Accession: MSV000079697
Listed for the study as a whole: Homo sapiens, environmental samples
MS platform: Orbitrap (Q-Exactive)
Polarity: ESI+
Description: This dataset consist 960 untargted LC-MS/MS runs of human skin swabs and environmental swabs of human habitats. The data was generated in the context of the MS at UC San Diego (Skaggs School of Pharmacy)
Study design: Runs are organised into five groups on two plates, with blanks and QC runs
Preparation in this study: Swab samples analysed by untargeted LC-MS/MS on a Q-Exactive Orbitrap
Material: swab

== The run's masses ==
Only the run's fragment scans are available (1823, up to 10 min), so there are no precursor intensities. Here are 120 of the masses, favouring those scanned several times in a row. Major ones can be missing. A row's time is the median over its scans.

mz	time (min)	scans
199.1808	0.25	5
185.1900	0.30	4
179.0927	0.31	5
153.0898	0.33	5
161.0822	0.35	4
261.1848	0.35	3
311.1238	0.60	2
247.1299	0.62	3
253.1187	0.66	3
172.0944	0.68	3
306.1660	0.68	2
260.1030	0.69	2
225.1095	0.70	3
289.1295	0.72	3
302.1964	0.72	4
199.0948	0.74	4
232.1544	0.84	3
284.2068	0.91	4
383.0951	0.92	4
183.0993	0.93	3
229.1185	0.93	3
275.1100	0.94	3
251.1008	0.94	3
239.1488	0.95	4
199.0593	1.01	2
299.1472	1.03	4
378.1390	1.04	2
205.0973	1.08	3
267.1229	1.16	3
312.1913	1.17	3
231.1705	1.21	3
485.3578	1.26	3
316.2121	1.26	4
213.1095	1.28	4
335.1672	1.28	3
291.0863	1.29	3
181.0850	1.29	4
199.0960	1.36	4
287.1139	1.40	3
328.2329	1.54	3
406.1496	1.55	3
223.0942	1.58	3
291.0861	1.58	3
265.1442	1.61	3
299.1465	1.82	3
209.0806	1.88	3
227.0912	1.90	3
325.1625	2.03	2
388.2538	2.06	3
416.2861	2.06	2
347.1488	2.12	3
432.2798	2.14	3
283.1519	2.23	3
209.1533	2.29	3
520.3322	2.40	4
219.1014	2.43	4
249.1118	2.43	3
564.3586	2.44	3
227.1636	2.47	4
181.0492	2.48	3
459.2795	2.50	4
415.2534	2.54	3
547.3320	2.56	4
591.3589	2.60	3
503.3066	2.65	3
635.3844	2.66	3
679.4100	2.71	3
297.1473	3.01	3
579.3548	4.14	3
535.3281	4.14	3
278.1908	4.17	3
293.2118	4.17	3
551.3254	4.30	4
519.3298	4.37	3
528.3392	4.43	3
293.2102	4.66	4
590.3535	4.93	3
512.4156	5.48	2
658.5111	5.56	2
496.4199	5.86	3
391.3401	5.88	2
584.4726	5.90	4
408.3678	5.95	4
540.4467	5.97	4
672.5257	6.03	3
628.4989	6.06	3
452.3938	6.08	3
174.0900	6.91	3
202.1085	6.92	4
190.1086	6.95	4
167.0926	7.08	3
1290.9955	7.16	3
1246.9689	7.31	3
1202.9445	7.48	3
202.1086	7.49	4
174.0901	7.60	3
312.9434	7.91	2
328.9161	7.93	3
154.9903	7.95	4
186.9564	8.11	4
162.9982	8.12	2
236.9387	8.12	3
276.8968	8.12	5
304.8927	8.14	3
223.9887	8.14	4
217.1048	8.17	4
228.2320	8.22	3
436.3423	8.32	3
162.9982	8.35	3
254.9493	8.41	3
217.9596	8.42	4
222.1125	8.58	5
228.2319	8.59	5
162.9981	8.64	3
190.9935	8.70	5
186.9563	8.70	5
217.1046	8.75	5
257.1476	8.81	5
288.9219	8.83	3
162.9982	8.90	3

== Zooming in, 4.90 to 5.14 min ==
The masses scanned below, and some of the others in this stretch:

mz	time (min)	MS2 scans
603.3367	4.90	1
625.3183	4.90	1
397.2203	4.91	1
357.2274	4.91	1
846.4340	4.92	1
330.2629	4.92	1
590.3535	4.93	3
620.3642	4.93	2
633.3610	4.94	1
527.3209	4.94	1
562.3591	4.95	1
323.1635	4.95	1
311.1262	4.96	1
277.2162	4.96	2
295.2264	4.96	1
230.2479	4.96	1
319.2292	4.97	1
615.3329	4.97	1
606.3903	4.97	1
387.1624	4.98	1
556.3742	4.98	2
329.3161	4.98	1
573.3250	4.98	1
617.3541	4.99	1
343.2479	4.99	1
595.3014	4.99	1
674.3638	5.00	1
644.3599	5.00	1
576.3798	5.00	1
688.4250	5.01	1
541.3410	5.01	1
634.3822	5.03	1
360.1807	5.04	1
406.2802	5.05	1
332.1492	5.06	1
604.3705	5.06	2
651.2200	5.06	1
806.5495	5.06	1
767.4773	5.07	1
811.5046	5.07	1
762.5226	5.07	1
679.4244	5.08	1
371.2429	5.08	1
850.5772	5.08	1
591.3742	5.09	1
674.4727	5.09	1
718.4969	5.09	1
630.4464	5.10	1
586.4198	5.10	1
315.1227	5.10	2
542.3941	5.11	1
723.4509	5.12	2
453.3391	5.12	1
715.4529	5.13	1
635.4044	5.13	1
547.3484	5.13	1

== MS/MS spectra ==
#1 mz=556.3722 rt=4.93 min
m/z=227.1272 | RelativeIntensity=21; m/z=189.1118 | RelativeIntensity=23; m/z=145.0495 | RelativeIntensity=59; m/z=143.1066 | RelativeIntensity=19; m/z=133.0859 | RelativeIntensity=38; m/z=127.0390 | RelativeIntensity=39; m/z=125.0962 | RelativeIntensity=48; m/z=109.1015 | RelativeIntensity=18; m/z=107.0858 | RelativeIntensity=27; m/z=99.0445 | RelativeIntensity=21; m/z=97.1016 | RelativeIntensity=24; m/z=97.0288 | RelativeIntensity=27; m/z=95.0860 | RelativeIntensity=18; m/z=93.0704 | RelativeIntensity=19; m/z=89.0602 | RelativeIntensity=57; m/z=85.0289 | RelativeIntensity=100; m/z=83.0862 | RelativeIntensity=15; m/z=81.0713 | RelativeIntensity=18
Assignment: Fragments with one fitting formula: 109.1015 C8H13+, 107.0858 C8H11+, 99.0445 C5H7O2+, 97.1016 C7H13+, 97.0288 C5H5O2+, 95.0860 C7H11+, 93.0704 C7H9+, 89.0602 C4H9O2+, 85.0289 C4H5O2+, 83.0862 C6H11+. Commonly read as 89.0602 (polyethylene glycol unit), though other structures fit.

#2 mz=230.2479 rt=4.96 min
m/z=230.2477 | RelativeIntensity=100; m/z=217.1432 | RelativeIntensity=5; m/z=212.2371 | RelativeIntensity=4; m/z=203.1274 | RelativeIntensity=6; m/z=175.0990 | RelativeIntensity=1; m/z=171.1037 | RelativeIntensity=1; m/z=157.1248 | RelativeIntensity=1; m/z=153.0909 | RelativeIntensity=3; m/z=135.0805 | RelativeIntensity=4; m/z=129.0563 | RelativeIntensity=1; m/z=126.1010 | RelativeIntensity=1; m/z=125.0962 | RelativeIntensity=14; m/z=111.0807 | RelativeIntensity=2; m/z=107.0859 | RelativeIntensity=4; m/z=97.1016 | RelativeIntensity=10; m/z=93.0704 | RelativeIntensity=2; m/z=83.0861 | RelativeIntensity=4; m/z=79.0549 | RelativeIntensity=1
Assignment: Ion formula C14H32NO+; adduct and structure open.

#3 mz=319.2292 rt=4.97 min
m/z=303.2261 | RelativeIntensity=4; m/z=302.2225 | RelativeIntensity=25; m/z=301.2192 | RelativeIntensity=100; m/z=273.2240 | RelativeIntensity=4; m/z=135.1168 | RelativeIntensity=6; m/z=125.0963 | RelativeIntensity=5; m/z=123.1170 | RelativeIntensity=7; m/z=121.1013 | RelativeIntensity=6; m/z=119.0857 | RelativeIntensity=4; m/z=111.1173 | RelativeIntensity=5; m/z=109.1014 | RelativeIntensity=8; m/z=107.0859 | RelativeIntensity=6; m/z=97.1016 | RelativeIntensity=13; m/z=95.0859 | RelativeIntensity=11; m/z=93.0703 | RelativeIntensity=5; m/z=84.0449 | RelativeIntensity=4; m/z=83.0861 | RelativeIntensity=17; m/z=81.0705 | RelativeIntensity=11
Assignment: Precursor loses H2O to 301.2192. Formula candidates: C17H35O3S+ 0.84. If right, neutral C17H34O3S, [M+H]+. Under C17H35O3S+: fragment formulas: 301.2192 C17H33O2S+, 273.2240 C16H33OS+, 135.1168 C10H15+, 125.0963 C8H13O+, 123.1170 C9H15+, 121.1013 C9H13+, 111.1173 C8H15+, 109.1014 C8H13+, 107.0859 C8H11+, 97.1016 C7H13+, 95.0859 C7H11+, 93.0703 C7H9+, 83.0861 C6H11+, 81.0705 C6H9+.

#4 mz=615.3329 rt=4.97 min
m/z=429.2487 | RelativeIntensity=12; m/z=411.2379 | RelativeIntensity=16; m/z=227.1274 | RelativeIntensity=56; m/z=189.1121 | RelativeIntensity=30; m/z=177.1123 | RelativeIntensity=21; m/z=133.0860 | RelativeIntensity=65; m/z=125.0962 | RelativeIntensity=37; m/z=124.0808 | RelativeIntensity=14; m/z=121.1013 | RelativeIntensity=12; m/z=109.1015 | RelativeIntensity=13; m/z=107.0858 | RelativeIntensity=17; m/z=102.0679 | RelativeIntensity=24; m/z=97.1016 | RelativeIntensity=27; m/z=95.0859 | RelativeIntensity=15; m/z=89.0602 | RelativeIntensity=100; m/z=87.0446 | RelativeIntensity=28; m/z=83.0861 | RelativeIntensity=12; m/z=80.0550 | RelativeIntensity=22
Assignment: Fragments with one fitting formula: 121.1013 C9H13+, 109.1015 C8H13+, 107.0858 C8H11+, 97.1016 C7H13+, 95.0859 C7H11+, 89.0602 C4H9O2+, 87.0446 C4H7O2+, 83.0861 C6H11+. Commonly read as 89.0602 (polyethylene glycol unit), though other structures fit. Formula candidates: C29H52NaO12+ 0.13.

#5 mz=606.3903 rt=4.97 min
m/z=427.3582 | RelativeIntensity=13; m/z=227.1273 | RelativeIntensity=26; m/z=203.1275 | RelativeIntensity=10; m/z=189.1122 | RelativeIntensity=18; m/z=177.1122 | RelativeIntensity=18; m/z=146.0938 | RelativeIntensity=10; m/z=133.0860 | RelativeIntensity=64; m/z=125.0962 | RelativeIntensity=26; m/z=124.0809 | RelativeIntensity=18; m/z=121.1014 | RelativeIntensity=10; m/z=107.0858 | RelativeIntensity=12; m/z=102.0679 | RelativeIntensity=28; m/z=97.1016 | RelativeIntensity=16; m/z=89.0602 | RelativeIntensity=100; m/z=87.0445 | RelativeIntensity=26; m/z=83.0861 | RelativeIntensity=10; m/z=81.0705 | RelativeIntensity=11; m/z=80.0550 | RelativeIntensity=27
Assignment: Fragments with one fitting formula: 121.1014 C9H13+, 107.0858 C8H11+, 97.1016 C7H13+, 89.0602 C4H9O2+, 87.0445 C4H7O2+, 83.0861 C6H11+, 81.0705 C6H9+. Commonly read as 89.0602 (polyethylene glycol unit), though other structures fit.

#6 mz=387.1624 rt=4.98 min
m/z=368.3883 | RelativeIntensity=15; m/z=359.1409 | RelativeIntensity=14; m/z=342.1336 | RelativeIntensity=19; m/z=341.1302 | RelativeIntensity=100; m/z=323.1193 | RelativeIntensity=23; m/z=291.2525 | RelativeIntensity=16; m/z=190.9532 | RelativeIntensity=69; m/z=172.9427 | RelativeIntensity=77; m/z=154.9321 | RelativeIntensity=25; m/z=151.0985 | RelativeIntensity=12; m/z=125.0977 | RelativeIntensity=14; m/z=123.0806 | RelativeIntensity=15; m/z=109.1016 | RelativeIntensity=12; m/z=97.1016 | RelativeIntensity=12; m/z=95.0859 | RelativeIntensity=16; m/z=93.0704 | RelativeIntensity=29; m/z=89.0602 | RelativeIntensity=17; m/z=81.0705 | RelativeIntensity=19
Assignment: Fragments with one fitting formula: 109.1016 C8H13+, 97.1016 C7H13+, 95.0859 C7H11+, 93.0704 C7H9+, 89.0602 C4H9O2+, 81.0705 C6H9+. Commonly read as 89.0602 (polyethylene glycol unit), though other structures fit.

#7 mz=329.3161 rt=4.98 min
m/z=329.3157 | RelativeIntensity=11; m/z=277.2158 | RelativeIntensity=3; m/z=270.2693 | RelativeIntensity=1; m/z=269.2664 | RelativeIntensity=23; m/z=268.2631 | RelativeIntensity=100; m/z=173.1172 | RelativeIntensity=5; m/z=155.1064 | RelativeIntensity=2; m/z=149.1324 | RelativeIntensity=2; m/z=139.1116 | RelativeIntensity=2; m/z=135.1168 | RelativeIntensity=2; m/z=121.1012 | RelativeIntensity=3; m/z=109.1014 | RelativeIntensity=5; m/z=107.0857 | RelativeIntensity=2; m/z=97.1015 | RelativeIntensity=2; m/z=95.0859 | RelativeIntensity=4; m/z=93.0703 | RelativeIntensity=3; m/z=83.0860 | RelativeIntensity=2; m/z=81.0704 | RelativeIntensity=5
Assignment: Likely N,N-dimethyl-3-(tetradecanoylamino)propan-1-amine oxide, CCCCCCCCCCCCCC(=O)NCCC[N+](C)(C)[O-] or a close isomer (C19H40N2O2, [M+H]+). Estimated probability 0.71. Class: Fatty Acyls.
Assigned peaks:
- 329.3157 precursor
- 268.2631 C17H34NO+ (loss of C2H7NO)
- 109.1014 C8H13+
- 95.0859 C7H11+
- 81.0704 C6H9+

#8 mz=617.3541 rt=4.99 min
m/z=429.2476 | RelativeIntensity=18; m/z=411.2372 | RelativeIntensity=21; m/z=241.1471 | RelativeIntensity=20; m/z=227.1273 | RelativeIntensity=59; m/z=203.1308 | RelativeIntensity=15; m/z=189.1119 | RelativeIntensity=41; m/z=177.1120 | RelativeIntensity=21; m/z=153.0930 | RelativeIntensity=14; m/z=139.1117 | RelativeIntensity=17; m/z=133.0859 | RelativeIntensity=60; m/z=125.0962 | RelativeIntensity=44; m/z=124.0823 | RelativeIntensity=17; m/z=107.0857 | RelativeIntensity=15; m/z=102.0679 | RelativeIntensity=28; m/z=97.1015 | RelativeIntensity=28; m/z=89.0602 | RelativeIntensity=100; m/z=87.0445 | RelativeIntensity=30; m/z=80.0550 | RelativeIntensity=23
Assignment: Tentative composition C31H53O12+. Another ion of the same compound would help confirm this. Estimated probability 0.81.
Assigned peaks:
- 429.2476 C22H37O8+
- 411.2372 C22H35O7+
- 227.1273 C12H19O4+
- 189.1119 C9H17O4+
- 177.1120 C8H17O4+
- 139.1117 C9H15O+
- 125.0962 C8H13O+
- 107.0857 C8H11+
- 97.1015 C7H13+
- 89.0602 C4H9O2+
- 87.0445 C4H7O2+

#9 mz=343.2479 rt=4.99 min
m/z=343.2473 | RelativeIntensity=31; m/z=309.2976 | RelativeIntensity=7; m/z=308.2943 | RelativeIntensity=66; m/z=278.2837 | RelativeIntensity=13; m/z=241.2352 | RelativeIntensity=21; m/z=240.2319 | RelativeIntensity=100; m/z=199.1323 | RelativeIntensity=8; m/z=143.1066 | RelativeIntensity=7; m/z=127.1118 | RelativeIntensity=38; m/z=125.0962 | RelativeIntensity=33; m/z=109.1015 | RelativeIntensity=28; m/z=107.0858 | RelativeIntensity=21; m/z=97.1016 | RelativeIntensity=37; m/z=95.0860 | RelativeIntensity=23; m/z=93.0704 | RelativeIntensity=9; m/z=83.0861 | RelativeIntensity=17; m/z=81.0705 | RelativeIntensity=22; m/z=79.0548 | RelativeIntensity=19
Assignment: Ion formula C19H35O5+; adduct and structure open. A better scan would help confirm this. Estimated probability 0.94.
Assigned peaks:
- 343.2473 precursor
- 199.1323 C11H19O3+
- 143.1066 C8H15O2+
- 127.1118 C8H15O+
- 125.0962 C8H13O+
- 109.1015 C8H13+
- 107.0858 C8H11+
- 97.1016 C7H13+
- 95.0860 C7H11+
- 93.0704 C7H9+
- 83.0861 C6H11+
- 81.0705 C6H9+
- 79.0548 C6H7+

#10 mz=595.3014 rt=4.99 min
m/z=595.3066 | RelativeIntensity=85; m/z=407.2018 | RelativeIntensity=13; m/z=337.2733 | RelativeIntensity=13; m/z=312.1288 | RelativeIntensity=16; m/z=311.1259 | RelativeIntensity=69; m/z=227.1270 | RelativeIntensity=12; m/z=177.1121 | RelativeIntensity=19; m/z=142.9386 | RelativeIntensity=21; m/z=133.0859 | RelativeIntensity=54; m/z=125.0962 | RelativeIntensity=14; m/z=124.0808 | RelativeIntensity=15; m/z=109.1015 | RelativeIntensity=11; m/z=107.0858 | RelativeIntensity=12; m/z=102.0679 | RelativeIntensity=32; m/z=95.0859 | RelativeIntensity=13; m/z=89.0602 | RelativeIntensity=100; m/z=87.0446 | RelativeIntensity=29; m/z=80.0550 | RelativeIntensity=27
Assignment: Fragments with one fitting formula: 109.1015 C8H13+, 107.0858 C8H11+, 95.0859 C7H11+, 89.0602 C4H9O2+, 87.0446 C4H7O2+. Commonly read as 89.0602 (polyethylene glycol unit), though other structures fit.

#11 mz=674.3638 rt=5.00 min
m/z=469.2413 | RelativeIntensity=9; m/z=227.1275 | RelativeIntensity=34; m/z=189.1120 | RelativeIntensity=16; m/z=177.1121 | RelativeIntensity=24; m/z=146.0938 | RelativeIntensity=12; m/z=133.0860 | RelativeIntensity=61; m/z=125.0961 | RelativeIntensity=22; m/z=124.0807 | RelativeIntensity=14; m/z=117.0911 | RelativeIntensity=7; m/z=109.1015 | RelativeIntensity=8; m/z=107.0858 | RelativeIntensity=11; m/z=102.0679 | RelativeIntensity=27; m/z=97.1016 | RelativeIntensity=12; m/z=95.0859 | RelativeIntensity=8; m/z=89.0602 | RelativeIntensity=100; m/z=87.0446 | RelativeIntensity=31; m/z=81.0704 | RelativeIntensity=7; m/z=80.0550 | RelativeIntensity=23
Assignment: Fragments with one fitting formula: 109.1015 C8H13+, 107.0858 C8H11+, 97.1016 C7H13+, 95.0859 C7H11+, 89.0602 C4H9O2+, 87.0446 C4H7O2+, 81.0704 C6H9+. Commonly read as 89.0602 (polyethylene glycol unit), though other structures fit.

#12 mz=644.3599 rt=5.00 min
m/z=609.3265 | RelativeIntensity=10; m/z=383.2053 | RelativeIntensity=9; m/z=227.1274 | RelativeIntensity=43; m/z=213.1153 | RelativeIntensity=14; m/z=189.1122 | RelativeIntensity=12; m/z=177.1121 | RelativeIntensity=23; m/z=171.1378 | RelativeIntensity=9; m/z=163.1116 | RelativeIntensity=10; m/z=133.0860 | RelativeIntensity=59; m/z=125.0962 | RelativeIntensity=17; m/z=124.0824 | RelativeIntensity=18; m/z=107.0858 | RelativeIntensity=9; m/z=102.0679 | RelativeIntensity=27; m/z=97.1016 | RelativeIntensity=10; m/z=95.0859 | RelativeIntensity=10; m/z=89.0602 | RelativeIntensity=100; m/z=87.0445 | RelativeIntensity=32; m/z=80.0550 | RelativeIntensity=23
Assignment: Fragments with one fitting formula: 107.0858 C8H11+, 97.1016 C7H13+, 95.0859 C7H11+, 89.0602 C4H9O2+, 87.0445 C4H7O2+. Commonly read as 89.0602 (polyethylene glycol unit), though other structures fit.

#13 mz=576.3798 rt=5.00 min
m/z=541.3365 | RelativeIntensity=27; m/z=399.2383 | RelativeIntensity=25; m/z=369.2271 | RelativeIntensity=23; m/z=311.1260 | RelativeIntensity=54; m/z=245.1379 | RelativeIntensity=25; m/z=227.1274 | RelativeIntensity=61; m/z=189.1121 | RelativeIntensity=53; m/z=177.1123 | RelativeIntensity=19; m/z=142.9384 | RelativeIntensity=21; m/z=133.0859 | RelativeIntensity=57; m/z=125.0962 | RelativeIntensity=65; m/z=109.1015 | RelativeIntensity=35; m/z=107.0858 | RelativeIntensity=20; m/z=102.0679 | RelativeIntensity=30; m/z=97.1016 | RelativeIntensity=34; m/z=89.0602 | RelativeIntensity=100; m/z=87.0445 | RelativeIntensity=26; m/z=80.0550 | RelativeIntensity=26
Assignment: Fragments with one fitting formula: 109.1015 C8H13+, 107.0858 C8H11+, 97.1016 C7H13+, 89.0602 C4H9O2+, 87.0445 C4H7O2+. Commonly read as 89.0602 (polyethylene glycol unit), though other structures fit.

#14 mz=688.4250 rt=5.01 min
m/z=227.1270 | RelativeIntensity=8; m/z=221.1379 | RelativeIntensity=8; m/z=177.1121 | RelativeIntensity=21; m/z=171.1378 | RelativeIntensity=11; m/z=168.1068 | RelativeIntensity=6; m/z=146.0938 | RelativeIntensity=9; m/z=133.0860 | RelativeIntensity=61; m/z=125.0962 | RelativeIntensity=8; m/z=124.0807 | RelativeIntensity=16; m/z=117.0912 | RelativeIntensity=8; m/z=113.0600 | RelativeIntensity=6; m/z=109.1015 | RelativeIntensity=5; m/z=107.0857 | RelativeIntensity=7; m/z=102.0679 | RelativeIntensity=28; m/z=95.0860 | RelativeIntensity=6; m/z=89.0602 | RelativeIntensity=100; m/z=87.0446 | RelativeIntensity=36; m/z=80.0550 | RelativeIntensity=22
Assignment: Fragments with one fitting formula: 109.1015 C8H13+, 107.0857 C8H11+, 95.0860 C7H11+, 89.0602 C4H9O2+, 87.0446 C4H7O2+. Commonly read as 89.0602 (polyethylene glycol unit), though other structures fit. Formula candidates: C35H62NO12+ 0.24.

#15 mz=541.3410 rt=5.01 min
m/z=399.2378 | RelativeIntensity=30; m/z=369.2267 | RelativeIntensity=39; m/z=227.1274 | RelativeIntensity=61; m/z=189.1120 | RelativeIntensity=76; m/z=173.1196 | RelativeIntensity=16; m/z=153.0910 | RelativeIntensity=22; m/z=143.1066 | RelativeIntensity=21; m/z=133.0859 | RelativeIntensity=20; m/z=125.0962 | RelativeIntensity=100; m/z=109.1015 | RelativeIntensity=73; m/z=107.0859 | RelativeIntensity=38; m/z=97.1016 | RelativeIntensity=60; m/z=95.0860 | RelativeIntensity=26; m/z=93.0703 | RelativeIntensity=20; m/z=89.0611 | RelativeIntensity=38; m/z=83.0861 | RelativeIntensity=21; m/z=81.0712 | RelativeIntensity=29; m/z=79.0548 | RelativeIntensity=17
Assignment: Fragments with one fitting formula: 109.1015 C8H13+, 107.0859 C8H11+, 97.1016 C7H13+, 95.0860 C7H11+, 93.0703 C7H9+, 83.0861 C6H11+, 79.0548 C6H7+.

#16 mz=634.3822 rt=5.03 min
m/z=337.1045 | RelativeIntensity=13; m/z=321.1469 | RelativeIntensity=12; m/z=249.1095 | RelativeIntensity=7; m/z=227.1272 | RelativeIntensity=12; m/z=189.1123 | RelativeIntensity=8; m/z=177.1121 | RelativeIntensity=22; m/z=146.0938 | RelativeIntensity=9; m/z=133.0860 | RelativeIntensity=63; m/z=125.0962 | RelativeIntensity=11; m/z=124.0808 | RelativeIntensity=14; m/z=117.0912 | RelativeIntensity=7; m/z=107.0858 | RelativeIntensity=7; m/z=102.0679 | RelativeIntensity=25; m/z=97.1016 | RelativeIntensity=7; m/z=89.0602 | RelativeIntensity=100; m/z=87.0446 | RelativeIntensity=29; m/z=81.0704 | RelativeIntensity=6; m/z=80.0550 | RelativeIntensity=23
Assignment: Tentative composition C31H56NO12+.
Assigned peaks:
- 227.1272 C12H19O4+
- 189.1123 C9H17O4+
- 177.1121 C8H17O4+
- 125.0962 C8H13O+
- 117.0912 C6H13O2+
- 107.0858 C8H11+
- 97.1016 C7H13+
- 89.0602 C4H9O2+
- 87.0446 C4H7O2+
- 81.0704 C6H9+

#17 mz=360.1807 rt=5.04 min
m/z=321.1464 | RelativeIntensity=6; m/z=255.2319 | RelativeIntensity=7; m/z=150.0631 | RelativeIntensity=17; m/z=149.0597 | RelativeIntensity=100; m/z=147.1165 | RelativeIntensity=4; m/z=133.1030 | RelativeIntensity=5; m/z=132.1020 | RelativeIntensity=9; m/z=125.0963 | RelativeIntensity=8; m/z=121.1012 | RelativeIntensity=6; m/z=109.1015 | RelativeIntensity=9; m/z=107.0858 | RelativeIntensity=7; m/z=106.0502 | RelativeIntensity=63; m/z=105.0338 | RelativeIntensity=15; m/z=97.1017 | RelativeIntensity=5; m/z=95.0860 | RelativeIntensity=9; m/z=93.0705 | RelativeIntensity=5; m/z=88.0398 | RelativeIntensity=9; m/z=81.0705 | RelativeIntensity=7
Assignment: Tentative composition C20H26NO5+. A better scan would help confirm this. Estimated probability 0.67.
Assigned peaks:
- 149.0597 C9H9O2+
- 147.1165 C11H15+
- 125.0963 C8H13O+
- 121.1012 C9H13+
- 109.1015 C8H13+
- 107.0858 C8H11+
- 105.0338 C7H5O+
- 97.1017 C7H13+
- 95.0860 C7H11+
- 93.0705 C7H9+
- 81.0705 C6H9+

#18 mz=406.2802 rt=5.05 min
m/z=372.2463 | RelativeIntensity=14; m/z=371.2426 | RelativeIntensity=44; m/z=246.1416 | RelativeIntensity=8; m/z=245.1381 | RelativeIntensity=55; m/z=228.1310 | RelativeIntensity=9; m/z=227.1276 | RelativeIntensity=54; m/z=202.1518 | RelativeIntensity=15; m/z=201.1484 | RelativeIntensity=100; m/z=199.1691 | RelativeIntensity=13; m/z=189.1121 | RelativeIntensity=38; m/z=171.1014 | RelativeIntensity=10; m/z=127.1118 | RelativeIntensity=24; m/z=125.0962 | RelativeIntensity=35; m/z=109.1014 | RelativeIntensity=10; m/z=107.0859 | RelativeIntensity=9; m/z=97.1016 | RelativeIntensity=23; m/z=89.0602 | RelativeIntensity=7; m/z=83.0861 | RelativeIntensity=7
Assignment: Tentative composition C20H40NO7+.
Assigned peaks:
- 371.2426 C20H35O6+ (loss of H2O + NH3)
- 245.1381 C12H21O5+
- 201.1484 C11H21O3+
- 199.1691 C12H23O2+
- 189.1121 C9H17O4+
- 171.1014 C9H15O3+
- 127.1118 C8H15O+
- 125.0962 C8H13O+
- 109.1014 C8H13+
- 107.0859 C8H11+
- 97.1016 C7H13+
- 89.0602 C4H9O2+
- 83.0861 C6H11+

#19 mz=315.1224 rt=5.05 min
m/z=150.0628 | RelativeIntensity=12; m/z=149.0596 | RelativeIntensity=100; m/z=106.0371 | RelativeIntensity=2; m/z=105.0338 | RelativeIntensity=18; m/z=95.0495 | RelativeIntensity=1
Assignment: Likely Diethylene glycol dibenzoate, O=C(OCCOCCOC(=O)c1ccccc1)c1ccccc1 or a close isomer (C18H18O5, [M+H]+). Estimated probability 0.89.
Ranked candidates for C18H18O5 [M+H]+:
- 42% Diethylene glycol dibenzoate, O=C(OCCOCCOC(=O)c1ccccc1)c1ccccc1
- 58% not listed
Assigned peaks:
- 149.0596 C9H9O2+
- 105.0338 C7H5O+

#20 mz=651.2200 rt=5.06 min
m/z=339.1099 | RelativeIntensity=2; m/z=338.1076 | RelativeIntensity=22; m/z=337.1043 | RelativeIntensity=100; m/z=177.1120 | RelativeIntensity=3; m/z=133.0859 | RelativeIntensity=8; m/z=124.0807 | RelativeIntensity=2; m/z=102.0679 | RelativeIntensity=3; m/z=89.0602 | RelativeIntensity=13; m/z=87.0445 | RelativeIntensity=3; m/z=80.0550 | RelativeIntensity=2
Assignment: Appears at about the same time as scan 19, and together they fit one molecule, C18H18O5, as [M+H]+ there and [2M+Na]+ here. The ion is then C36H36NaO10+.
Assigned peaks:
- 337.1043 C18H18NaO5+

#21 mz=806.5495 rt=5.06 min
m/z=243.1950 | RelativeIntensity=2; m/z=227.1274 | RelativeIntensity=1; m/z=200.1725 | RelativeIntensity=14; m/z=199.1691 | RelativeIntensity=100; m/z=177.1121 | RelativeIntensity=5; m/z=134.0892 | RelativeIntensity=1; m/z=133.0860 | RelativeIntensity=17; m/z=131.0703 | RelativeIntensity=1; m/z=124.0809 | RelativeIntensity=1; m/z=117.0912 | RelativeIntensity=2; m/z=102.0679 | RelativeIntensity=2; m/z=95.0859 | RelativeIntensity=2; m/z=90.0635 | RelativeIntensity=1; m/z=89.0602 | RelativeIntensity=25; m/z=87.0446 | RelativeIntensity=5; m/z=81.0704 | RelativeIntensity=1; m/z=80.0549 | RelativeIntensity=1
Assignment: [M+NH4]+ of C38H76O16, probably CCCCCCCCCC(=O)OCCOCCOCCOCCOCCOCCOCCOCCOCCOCCOCCOCCOCCOCCO. Estimated probability 0.73. Class: Fatty Acyls.
Ranked candidates for C38H76O16 [M+NH4]+:
- 73% CCCCCCCCCC(=O)OCCOCCOCCOCCOCCOCCOCCOCCOCCOCCOCCOCCOCCOCCO
- 27% not listed
Assigned peaks:
- 199.1691 C12H23O2+
- 177.1121 C8H17O4+
- 89.0602 C4H9O2+
- 87.0446 C4H7O2+

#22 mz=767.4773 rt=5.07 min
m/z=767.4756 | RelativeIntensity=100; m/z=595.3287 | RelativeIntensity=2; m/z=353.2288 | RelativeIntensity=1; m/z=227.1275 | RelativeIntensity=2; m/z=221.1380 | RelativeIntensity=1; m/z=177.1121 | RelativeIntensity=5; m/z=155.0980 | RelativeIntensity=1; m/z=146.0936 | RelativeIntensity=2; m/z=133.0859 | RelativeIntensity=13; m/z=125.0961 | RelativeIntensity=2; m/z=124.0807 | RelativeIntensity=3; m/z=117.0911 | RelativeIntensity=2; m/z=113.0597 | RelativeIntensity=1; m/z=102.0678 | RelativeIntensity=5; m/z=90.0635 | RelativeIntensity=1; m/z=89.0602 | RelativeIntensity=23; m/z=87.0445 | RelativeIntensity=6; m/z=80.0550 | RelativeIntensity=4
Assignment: Tentatively CCCCCCCCCC(=O)OCCOCCOCCOCCOCCOCCOCCOCCOCCOCCOCCOCCOCCO (C36H72O15, [M+Na]+). Estimated probability 0.68. Class: Fatty Acyls. Another ion of the same compound would help confirm this.
Assigned peaks:
- 767.4756 precursor
- 595.3287 C26H52NaO13+
- 227.1275 C12H19O4+
- 221.1380 C10H21O5+
- 177.1121 C8H17O4+
- 125.0961 C8H13O+
- 117.0911 C6H13O2+
- 113.0597 C6H9O2+
- 89.0602 C4H9O2+
- 87.0445 C4H7O2+

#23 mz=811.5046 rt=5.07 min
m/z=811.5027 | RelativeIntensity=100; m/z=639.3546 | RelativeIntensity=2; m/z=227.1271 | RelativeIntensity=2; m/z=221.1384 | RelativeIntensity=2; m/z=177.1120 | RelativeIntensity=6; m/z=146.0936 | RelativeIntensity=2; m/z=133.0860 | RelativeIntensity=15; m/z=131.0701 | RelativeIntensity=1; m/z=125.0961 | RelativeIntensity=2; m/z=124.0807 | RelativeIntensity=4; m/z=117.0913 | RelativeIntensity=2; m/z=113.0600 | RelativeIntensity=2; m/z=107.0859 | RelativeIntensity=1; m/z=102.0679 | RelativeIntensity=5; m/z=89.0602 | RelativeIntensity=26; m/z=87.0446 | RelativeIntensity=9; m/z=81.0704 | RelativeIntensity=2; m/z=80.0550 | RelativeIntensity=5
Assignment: Comes out with scan 21, and the two masses fit one molecule, C38H76O16, as [M+NH4]+ there and [M+Na]+ here. Tentatively CCCCCCCCCC(=O)OCCOCCOCCOCCOCCOCCOCCOCCOCCOCCOCCOCCOCCOCCO (C38H76O16, [M+Na]+). Estimated probability 0.67. Class: Fatty Acyls. Another ion of the same compound would help confirm this.
Assigned peaks:
- 811.5027 precursor
- 639.3546 C28H56NaO14+
- 221.1384 C10H21O5+
- 177.1120 C8H17O4+
- 131.0701 C6H11O3+
- 125.0961 C8H13O+
- 117.0913 C6H13O2+
- 113.0600 C6H9O2+
- 107.0859 C8H11+
- 89.0602 C4H9O2+
- 87.0446 C4H7O2+
- 81.0704 C6H9+

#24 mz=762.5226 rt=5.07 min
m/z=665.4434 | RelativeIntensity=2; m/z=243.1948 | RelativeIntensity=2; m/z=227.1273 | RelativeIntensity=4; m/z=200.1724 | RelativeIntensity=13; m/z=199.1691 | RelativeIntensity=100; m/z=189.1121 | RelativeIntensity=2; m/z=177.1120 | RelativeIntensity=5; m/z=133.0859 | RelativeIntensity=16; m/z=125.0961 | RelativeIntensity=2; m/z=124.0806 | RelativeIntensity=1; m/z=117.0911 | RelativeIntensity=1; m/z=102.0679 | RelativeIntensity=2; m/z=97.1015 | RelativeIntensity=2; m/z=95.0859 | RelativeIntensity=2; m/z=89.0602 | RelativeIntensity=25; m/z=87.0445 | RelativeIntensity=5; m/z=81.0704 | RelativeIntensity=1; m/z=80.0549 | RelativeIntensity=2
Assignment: Elutes with scan 22, and the two masses fit one molecule, C36H72O15, as [M+Na]+ there and [M+NH4]+ here. [M+NH4]+ of C36H72O15, probably CCCCCCCCCC(=O)OCCOCCOCCOCCOCCOCCOCCOCCOCCOCCOCCOCCOCCO. Estimated probability 0.71. Class: Fatty Acyls.
Ranked candidates for C36H72O15 [M+NH4]+:
- 71% CCCCCCCCCC(=O)OCCOCCOCCOCCOCCOCCOCCOCCOCCOCCOCCOCCOCCO
- 29% not listed
Assigned peaks:
- 227.1273 C12H19O4+
- 199.1691 C12H23O2+
- 177.1120 C8H17O4+
- 89.0602 C4H9O2+
- 87.0445 C4H7O2+

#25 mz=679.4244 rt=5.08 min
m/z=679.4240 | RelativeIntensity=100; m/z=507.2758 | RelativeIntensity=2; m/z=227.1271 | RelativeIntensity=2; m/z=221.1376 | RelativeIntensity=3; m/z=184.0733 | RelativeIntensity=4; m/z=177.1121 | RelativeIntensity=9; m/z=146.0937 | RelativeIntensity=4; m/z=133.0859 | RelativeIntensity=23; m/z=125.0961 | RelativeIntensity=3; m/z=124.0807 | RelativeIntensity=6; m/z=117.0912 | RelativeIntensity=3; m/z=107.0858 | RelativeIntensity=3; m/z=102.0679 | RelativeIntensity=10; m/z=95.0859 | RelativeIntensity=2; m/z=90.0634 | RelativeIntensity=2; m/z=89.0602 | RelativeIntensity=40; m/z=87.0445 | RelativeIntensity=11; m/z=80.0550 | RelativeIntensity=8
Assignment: Tentatively CCCCCCCCCC(=O)OCCOCCOCCOCCOCCOCCOCCOCCOCCOCCOCCO (C32H64O13, [M+Na]+). Another ion of the same compound would help confirm this. Estimated probability 0.50.
Assigned peaks:
- 679.4240 precursor
- 507.2758 C22H44NaO11+
- 221.1376 C10H21O5+
- 177.1121 C8H17O4+
- 125.0961 C8H13O+
- 117.0912 C6H13O2+
- 107.0858 C8H11+
- 95.0859 C7H11+
- 89.0602 C4H9O2+
- 87.0445 C4H7O2+

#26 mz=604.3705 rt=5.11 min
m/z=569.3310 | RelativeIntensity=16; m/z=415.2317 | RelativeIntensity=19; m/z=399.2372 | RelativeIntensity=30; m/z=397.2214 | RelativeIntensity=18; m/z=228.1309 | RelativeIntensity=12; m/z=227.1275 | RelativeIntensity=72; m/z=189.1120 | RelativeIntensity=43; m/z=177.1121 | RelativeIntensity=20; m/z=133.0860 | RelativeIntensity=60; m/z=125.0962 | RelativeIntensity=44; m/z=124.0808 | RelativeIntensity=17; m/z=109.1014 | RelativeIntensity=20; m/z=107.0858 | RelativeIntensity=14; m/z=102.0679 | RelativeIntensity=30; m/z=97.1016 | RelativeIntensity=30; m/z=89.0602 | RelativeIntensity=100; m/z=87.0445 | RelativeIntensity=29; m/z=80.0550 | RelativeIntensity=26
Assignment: Tentative composition C30H54NO11+.
Assigned peaks:
- 569.3310 C30H49O10+ (loss of H2O + NH3)
- 415.2317 C21H35O8+
- 399.2372 C21H35O7+
- 397.2214 C21H33O7+
- 227.1275 C12H19O4+
- 189.1120 C9H17O4+
- 177.1121 C8H17O4+
- 125.0962 C8H13O+
- 109.1014 C8H13+
- 107.0858 C8H11+
- 97.1016 C7H13+
- 89.0602 C4H9O2+
- 87.0445 C4H7O2+

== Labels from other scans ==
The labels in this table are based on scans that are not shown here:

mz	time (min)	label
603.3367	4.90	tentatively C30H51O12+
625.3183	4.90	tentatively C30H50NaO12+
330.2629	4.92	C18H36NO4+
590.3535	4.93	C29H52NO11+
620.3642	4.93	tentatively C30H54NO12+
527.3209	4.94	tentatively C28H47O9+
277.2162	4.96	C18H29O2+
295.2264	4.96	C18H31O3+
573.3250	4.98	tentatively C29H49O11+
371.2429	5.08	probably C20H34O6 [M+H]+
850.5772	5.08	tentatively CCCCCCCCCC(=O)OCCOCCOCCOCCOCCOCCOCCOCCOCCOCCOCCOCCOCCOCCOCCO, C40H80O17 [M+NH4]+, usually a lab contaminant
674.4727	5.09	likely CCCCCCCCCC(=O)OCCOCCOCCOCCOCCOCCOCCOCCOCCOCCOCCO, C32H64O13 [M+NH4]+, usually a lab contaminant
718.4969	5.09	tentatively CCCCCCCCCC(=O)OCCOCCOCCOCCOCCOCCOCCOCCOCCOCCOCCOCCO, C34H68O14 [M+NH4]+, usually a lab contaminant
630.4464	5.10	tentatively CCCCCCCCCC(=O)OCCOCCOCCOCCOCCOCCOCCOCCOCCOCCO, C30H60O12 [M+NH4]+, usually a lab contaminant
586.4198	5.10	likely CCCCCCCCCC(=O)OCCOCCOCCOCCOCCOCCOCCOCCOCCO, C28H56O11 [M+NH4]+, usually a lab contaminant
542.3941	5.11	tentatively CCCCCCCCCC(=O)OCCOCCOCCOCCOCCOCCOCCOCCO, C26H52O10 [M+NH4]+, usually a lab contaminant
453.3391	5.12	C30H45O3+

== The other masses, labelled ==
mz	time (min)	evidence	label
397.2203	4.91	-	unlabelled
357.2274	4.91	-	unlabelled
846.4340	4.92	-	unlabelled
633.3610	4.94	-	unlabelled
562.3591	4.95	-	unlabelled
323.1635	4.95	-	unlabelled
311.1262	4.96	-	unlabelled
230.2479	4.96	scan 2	probably C14H32NO+
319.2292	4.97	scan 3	unlabelled
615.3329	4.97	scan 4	unlabelled
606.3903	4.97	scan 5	unlabelled
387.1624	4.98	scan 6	unlabelled
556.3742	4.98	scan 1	unlabelled
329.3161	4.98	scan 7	likely N,N-dimethyl-3-(tetradecanoylamino)propan-1-amine oxide or an isomer, C19H40N2O2 [M+H]+, usually a lab contaminant
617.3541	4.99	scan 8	tentatively C31H53O12+
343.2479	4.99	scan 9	probably C19H35O5+
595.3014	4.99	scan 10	unlabelled
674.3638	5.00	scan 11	unlabelled
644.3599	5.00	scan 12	unlabelled
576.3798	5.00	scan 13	unlabelled
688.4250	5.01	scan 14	unlabelled
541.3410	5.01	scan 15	unlabelled
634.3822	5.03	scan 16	tentatively C31H56NO12+
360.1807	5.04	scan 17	tentatively C20H26NO5+
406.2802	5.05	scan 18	tentatively C20H40NO7+
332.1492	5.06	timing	probably [M+NH4]+ of the molecule that gives 315.1227 (likely Diethylene glycol dibenzoate or an isomer), usually a lab contaminant
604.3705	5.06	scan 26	tentatively C30H54NO11+
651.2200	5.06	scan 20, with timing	probably [2M+Na]+ of the molecule that gives 315.1227 (likely Diethylene glycol dibenzoate or an isomer), usually a lab contaminant
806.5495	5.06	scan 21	likely CCCCCCCCCC(=O)OCCOCCOCCOCCOCCOCCOCCOCCOCCOCCOCCOCCOCCOCCO, C38H76O16 [M+NH4]+, usually a lab contaminant
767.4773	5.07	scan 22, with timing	probably [M+Na]+ of the molecule that gives 762.5226 (C36H72O15), usually a lab contaminant
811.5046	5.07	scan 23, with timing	probably [M+Na]+ of the molecule that gives 806.5495 (C38H76O16), usually a lab contaminant
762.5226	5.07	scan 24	likely CCCCCCCCCC(=O)OCCOCCOCCOCCOCCOCCOCCOCCOCCOCCOCCOCCOCCO, C36H72O15 [M+NH4]+, usually a lab contaminant
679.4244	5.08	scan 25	tentatively CCCCCCCCCC(=O)OCCOCCOCCOCCOCCOCCOCCOCCOCCOCCOCCO, C32H64O13 [M+Na]+, usually a lab contaminant
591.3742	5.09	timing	probably [M+Na]+ of the molecule that gives 586.4198 (likely CCCCCCCCCC(=O)OCCOCCOCCOCCOCCOCCOCCOCCOCCO), usually a lab contaminant
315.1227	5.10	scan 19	likely Diethylene glycol dibenzoate or an isomer, C18H18O5 [M+H]+, usually a lab contaminant
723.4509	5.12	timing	probably [M+Na]+ of the molecule that gives 718.4969 (C34H68O14), usually a lab contaminant
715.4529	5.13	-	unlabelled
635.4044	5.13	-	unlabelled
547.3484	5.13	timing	probably [M+Na]+ of the molecule that gives 542.3941 (tentatively CCCCCCCCCC(=O)OCCOCCOCCOCCOCCOCCOCCOCCO), usually a lab contaminant

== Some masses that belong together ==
- At 5.06 min, 2 masses probably come from one molecule, likely CCCCCCCCCC(=O)OCCOCCOCCOCCOCCOCCOCCOCCOCCOCCOCCOCCOCCOCCO (C38H76O16), usually a lab contaminant: 806.5495 [M+NH4]+ and 811.5046 [M+Na]+.
- At 5.07 min, 2 masses probably come from one molecule, likely CCCCCCCCCC(=O)OCCOCCOCCOCCOCCOCCOCCOCCOCCOCCOCCOCCOCCO (C36H72O15), usually a lab contaminant: 762.5226 [M+NH4]+ and 767.4773 [M+Na]+.
- At 5.09 min, 2 masses probably come from one molecule, tentatively CCCCCCCCCC(=O)OCCOCCOCCOCCOCCOCCOCCOCCOCCOCCOCCOCCO (C34H68O14), usually a lab contaminant: 718.4969 [M+NH4]+ and 723.4509 [M+Na]+.
- At 5.10 min, 2 masses probably come from one molecule, likely CCCCCCCCCC(=O)OCCOCCOCCOCCOCCOCCOCCOCCOCCO (C28H56O11), usually a lab contaminant: 586.4198 [M+NH4]+ and 591.3742 [M+Na]+.
- At 5.10 min, 3 masses probably come from one molecule, likely Diethylene glycol dibenzoate or an isomer (C18H18O5), usually a lab contaminant: 315.1227 [M+H]+, 332.1492 [M+NH4]+ and 651.2200 [2M+Na]+.
- At 5.11 min, 2 masses probably come from one molecule, tentatively CCCCCCCCCC(=O)OCCOCCOCCOCCOCCOCCOCCOCCO (C26H52O10), usually a lab contaminant: 542.3941 [M+NH4]+ and 547.3484 [M+Na]+.